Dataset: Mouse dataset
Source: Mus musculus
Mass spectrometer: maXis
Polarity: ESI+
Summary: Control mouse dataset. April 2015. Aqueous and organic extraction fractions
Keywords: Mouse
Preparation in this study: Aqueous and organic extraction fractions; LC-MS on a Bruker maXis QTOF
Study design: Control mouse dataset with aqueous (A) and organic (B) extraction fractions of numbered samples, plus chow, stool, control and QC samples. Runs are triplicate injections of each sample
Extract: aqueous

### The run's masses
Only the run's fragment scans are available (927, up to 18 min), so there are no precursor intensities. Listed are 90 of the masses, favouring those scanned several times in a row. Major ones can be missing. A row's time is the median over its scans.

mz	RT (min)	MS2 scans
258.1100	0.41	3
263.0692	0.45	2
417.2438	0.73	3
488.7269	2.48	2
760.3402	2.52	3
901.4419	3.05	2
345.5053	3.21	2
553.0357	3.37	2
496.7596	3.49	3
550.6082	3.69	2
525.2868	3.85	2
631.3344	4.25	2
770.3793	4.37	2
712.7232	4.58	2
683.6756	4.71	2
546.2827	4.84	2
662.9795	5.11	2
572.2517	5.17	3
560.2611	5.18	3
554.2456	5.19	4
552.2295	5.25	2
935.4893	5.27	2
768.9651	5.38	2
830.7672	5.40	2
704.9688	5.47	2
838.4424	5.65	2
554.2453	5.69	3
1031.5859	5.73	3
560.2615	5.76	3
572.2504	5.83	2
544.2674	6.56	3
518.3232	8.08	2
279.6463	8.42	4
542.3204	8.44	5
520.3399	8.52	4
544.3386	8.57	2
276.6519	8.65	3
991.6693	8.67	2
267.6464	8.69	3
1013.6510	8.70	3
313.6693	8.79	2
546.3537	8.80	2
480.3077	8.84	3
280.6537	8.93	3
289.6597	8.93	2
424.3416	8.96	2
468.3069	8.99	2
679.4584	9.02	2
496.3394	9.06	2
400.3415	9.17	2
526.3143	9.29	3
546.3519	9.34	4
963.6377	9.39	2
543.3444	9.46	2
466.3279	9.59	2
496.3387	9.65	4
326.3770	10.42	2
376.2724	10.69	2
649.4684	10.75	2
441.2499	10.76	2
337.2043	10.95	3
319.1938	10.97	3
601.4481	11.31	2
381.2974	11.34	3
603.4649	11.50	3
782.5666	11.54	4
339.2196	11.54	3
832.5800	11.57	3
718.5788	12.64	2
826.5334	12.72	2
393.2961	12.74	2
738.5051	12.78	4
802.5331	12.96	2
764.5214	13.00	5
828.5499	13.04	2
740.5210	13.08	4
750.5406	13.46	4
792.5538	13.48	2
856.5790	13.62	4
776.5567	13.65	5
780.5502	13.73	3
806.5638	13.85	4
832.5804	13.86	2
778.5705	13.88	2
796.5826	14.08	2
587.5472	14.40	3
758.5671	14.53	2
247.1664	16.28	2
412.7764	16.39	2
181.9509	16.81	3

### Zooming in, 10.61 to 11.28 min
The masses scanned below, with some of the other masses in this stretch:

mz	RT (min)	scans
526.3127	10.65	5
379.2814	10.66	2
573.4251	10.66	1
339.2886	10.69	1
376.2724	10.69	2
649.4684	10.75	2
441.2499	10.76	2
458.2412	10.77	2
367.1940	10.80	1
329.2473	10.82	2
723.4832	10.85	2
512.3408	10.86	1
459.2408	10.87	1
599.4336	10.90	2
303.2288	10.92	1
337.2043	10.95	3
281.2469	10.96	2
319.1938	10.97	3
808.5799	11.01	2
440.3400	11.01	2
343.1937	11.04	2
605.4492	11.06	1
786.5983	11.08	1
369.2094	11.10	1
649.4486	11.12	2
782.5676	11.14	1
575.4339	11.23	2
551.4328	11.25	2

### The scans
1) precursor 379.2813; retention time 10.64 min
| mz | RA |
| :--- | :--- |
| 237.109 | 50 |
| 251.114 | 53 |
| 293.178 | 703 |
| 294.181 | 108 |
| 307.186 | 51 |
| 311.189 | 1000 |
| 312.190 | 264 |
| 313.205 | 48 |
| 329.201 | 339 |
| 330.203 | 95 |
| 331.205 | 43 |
Best ion formula, uncertain: C23H39O4+. This scan alone may not settle the call. Some main peaks are unassigned, so the spectrum may be mixed.

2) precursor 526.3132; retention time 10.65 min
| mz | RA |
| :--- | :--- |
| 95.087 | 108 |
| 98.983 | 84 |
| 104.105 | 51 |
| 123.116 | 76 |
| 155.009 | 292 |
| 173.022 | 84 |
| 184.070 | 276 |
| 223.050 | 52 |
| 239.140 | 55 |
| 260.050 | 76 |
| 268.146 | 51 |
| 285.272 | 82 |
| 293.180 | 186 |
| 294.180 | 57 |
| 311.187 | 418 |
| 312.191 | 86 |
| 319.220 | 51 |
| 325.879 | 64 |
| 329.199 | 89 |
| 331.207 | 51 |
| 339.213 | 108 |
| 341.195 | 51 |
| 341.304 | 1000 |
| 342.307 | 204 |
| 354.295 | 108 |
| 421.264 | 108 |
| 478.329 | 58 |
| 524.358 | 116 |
Likely the lipid LPS 18:0 (C24H48NO9P, [M+H]+). Confidence 0.78.

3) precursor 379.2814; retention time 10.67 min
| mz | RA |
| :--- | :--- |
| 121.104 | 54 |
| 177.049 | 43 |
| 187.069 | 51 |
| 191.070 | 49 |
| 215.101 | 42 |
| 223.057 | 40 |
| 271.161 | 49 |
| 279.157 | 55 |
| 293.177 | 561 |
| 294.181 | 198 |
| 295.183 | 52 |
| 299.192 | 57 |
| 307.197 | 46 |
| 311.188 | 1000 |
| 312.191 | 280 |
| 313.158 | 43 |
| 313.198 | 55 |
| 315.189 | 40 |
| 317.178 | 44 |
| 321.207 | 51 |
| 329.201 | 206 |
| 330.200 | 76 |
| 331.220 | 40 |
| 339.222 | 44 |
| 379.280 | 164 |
Best ion formula, uncertain: C23H39O4+. This scan alone may not settle the call. Some main peaks are unassigned, so the spectrum may be mixed.

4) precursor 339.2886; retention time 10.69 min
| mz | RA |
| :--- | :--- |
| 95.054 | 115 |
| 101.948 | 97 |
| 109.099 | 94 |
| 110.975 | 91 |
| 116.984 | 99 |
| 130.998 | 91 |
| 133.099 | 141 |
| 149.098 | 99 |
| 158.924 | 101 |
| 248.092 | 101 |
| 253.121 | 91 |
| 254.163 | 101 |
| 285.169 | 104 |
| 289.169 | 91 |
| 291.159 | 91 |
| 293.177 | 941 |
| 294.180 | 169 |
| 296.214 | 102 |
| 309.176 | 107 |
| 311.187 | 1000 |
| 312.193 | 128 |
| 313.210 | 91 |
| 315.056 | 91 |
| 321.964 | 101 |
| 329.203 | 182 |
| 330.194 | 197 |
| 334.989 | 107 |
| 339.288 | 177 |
The ion is C21H39O3+. This scan alone may not settle the call. Some main peaks are unassigned, so the spectrum may be mixed.

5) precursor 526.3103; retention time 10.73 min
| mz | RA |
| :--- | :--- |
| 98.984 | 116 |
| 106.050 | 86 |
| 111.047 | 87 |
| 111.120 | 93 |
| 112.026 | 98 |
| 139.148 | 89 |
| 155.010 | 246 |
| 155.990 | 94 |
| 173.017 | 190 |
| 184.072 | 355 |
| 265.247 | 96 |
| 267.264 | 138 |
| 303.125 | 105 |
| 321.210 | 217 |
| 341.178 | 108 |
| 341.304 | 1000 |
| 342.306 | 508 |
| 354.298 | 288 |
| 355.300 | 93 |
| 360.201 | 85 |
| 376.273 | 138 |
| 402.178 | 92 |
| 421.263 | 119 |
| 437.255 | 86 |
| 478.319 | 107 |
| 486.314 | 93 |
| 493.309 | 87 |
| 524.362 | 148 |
A weak lead: LPS 18:0, C24H48NO9P, [M+H]+. Confidence 0.66.

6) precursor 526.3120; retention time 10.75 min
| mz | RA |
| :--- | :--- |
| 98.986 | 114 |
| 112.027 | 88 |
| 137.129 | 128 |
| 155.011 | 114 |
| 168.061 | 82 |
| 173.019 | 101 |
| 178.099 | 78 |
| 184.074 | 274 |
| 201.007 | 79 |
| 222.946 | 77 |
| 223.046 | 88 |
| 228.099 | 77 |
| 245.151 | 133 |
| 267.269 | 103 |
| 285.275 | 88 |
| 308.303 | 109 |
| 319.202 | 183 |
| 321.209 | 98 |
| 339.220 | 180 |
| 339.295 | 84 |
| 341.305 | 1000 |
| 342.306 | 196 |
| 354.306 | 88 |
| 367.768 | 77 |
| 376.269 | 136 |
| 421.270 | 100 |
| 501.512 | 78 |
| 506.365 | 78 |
Fragments: 341.305 C21H41O3+, 319.202 C16H32O4P+. A weak lead: LPS 18:0, C24H48NO9P, [M+H]+. Confidence 0.59.

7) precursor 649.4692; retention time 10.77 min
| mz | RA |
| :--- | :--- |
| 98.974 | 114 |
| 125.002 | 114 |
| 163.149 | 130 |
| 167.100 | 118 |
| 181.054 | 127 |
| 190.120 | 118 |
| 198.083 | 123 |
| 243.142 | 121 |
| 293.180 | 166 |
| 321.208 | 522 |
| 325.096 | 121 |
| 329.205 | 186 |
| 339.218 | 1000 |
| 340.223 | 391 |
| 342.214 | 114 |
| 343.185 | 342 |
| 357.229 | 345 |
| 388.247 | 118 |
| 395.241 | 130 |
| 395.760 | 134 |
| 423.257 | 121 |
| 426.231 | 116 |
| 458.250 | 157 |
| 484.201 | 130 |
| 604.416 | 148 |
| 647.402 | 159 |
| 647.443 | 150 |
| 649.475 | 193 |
Mass differences fit C2H7N to 604.416. Fragments with one fitting formula: 163.149 C12H19+.

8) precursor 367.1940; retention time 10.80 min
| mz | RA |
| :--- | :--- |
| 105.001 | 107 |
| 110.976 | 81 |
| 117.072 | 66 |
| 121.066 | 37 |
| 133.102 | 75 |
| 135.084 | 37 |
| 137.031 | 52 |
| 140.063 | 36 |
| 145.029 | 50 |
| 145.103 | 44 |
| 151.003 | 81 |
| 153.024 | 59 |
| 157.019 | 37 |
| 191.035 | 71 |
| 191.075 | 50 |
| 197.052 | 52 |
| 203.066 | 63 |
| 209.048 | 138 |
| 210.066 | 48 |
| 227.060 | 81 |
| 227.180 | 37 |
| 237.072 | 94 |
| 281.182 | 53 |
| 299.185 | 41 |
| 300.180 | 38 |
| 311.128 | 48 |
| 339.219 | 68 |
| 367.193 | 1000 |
Fragments with one fitting formula: 133.102 C10H13+.

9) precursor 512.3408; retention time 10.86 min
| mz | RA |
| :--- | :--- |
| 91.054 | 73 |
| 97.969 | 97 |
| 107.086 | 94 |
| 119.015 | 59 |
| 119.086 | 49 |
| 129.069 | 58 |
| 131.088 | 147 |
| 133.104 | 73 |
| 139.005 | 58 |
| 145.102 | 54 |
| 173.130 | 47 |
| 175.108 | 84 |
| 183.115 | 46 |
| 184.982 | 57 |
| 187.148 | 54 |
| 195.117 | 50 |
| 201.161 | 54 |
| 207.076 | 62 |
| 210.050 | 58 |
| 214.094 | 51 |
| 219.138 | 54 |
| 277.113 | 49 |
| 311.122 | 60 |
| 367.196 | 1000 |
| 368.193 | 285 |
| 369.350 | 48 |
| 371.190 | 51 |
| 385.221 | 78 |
Best ion formula, uncertain: C28H50NO5S+. This scan alone may not settle the call. Confidence 0.76.

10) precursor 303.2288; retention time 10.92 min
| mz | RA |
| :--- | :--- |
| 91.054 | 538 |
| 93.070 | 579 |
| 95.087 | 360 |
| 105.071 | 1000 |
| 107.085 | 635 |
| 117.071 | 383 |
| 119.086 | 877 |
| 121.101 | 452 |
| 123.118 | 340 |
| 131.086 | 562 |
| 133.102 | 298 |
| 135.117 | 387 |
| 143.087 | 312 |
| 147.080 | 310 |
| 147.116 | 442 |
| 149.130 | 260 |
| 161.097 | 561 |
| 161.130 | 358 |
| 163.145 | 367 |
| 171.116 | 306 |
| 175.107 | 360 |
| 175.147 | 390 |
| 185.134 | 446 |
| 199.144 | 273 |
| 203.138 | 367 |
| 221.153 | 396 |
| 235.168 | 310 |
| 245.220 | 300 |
Mass differences fit C5H8 to 235.168. A weak lead: FA 18:2, C18H32O2, [M+Na]+. Another ion of the same compound would help confirm this. Confidence 0.50.

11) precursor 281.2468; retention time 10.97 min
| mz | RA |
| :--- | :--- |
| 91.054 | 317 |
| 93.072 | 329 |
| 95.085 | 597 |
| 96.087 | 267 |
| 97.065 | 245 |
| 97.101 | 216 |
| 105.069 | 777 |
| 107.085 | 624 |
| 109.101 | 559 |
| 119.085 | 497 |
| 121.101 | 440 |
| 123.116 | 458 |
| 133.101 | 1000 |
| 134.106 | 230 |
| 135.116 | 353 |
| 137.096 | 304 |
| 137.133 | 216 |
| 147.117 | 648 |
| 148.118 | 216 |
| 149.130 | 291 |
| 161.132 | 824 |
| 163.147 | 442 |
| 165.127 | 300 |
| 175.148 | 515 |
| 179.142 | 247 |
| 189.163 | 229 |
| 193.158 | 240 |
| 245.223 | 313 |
Appears at about the same time as scan 10, and together they fit one molecule, C18H32O2, as [M+Na]+ there and [M+H]+ here. The ion is then C18H33O2+.

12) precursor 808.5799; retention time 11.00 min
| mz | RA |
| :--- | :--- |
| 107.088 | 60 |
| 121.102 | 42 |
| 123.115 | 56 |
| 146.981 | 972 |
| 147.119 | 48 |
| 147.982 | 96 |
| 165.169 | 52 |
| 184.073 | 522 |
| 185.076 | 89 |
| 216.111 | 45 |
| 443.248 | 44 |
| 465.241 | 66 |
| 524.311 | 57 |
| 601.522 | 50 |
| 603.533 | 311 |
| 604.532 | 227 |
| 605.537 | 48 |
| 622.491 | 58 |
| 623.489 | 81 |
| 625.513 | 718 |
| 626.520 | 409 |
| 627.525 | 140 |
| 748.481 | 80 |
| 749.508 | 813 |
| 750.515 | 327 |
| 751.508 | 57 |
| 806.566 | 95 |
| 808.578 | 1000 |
Mass differences fit C3H9N to 749.508. A weak lead: PC 36:2, C44H84NO8P, [M+Na]+. This scan alone may not settle the call. Confidence 0.51.

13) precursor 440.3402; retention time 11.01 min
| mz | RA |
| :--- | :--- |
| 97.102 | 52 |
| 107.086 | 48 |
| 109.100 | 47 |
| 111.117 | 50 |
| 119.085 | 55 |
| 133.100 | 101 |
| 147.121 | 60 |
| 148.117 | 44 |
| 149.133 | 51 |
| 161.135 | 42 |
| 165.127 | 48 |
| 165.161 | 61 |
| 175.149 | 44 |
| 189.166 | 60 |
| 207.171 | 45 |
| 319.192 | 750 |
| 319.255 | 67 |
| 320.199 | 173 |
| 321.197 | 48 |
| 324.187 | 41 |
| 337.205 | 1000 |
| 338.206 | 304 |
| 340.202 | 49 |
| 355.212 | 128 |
Fragments with one fitting formula: 149.133 C11H17+, 97.102 C7H13+.

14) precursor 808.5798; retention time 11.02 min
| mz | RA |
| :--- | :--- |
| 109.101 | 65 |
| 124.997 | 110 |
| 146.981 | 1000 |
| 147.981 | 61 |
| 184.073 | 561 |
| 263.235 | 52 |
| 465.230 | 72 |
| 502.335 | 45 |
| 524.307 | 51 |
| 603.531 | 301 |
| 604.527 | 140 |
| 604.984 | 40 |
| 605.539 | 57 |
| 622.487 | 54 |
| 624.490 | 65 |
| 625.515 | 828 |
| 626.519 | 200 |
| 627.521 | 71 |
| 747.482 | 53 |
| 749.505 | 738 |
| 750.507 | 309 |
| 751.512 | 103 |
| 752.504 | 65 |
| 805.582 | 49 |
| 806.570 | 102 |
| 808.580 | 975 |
Mass differences fit C3H9N to 749.505. A weak lead: PC 36:2, C44H84NO8P, [M+Na]+. This scan alone may not settle the call. Confidence 0.54.

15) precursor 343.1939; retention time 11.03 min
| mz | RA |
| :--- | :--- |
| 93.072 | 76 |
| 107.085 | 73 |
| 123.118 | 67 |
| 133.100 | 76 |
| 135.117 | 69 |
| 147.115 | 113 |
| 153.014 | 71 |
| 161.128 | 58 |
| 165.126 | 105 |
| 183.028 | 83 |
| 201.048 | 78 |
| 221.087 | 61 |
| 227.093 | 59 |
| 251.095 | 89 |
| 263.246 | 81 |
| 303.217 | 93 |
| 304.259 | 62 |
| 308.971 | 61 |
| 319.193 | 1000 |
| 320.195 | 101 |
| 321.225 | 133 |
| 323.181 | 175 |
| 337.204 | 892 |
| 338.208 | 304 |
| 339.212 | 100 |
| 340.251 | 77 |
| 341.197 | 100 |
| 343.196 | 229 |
Best ion formula, uncertain: C15H27N4O5+. This spectrum alone may not be enough to confirm it. Some main peaks are unassigned, so the spectrum may be mixed.

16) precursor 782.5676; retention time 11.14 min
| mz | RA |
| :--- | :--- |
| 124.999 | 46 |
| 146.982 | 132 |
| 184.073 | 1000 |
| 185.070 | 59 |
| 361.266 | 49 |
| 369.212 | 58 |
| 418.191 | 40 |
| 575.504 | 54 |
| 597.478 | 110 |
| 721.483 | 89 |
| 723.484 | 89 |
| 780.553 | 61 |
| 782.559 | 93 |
Assigned product ions: 575.504 C37H67O4+, 184.073 C5H15NO4P+, 124.999 C2H6O4P+. Likely the lipid PC 36:4 (C44H80NO8P, [M+H]+). Confidence 0.76.

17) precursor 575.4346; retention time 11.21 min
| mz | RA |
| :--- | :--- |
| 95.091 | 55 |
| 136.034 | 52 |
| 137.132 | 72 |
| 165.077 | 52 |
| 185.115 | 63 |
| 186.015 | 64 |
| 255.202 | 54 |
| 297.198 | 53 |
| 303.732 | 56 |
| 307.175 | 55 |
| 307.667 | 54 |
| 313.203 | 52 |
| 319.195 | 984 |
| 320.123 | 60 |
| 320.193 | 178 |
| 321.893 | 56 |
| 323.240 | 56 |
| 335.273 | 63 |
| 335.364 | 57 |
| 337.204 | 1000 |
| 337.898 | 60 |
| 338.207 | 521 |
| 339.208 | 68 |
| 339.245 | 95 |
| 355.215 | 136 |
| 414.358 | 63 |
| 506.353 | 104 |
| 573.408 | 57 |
Best ion formula, uncertain: C35H59O6+. This scan alone may not settle the call. Some main peaks are unassigned, so the spectrum may be mixed.

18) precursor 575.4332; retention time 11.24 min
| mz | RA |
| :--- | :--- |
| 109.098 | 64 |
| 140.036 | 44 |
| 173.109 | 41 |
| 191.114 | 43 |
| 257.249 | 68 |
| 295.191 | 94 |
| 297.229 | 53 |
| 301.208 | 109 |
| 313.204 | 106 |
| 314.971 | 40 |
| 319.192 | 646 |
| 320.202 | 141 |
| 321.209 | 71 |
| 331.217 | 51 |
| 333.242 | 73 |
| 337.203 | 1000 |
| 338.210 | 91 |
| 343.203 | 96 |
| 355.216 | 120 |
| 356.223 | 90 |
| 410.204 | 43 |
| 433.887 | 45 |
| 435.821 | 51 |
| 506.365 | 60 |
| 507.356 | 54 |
Best ion formula, uncertain: C35H59O6+. This scan alone may not settle the call. Confidence 0.76.

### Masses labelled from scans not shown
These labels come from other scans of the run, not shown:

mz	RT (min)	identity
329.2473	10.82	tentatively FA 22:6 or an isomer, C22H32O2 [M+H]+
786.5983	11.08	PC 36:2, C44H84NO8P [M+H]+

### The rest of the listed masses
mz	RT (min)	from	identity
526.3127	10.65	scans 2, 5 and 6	likely LPS 18:0, C24H48NO9P [M+H]+
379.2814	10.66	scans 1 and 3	tentatively C23H39O4+ (the spectrum may be mixed)
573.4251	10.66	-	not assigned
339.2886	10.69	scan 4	probably C21H39O3+ (the spectrum may be mixed)
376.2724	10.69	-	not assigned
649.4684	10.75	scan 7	not assigned
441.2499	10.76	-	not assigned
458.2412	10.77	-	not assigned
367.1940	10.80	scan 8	not assigned
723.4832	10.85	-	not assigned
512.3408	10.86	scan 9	tentatively C28H50NO5S+
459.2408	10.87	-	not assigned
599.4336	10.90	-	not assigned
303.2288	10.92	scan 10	tentatively FA 18:2, C18H32O2 [M+Na]+
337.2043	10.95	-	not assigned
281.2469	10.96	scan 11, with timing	probably [M+H]+ of the molecule that gives 303.2288 (tentatively FA 18:2)
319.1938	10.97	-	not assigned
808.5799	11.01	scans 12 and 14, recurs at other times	tentatively PC 36:2, C44H84NO8P [M+Na]+ (perhaps background, or a peak's tail)
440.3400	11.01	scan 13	not assigned
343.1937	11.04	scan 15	tentatively C15H27N4O5+ (the spectrum may be mixed)
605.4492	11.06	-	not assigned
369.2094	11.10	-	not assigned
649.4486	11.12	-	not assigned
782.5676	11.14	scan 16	likely PC 36:4, C44H80NO8P [M+H]+
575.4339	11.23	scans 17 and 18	tentatively C35H59O6+ (the spectrum may be mixed)
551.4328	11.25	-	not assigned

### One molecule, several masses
- At 10.92 min, 2 masses probably come from one molecule, tentatively FA 18:2 (C18H32O2): 303.2288 [M+Na]+ and 281.2469 [M+H]+.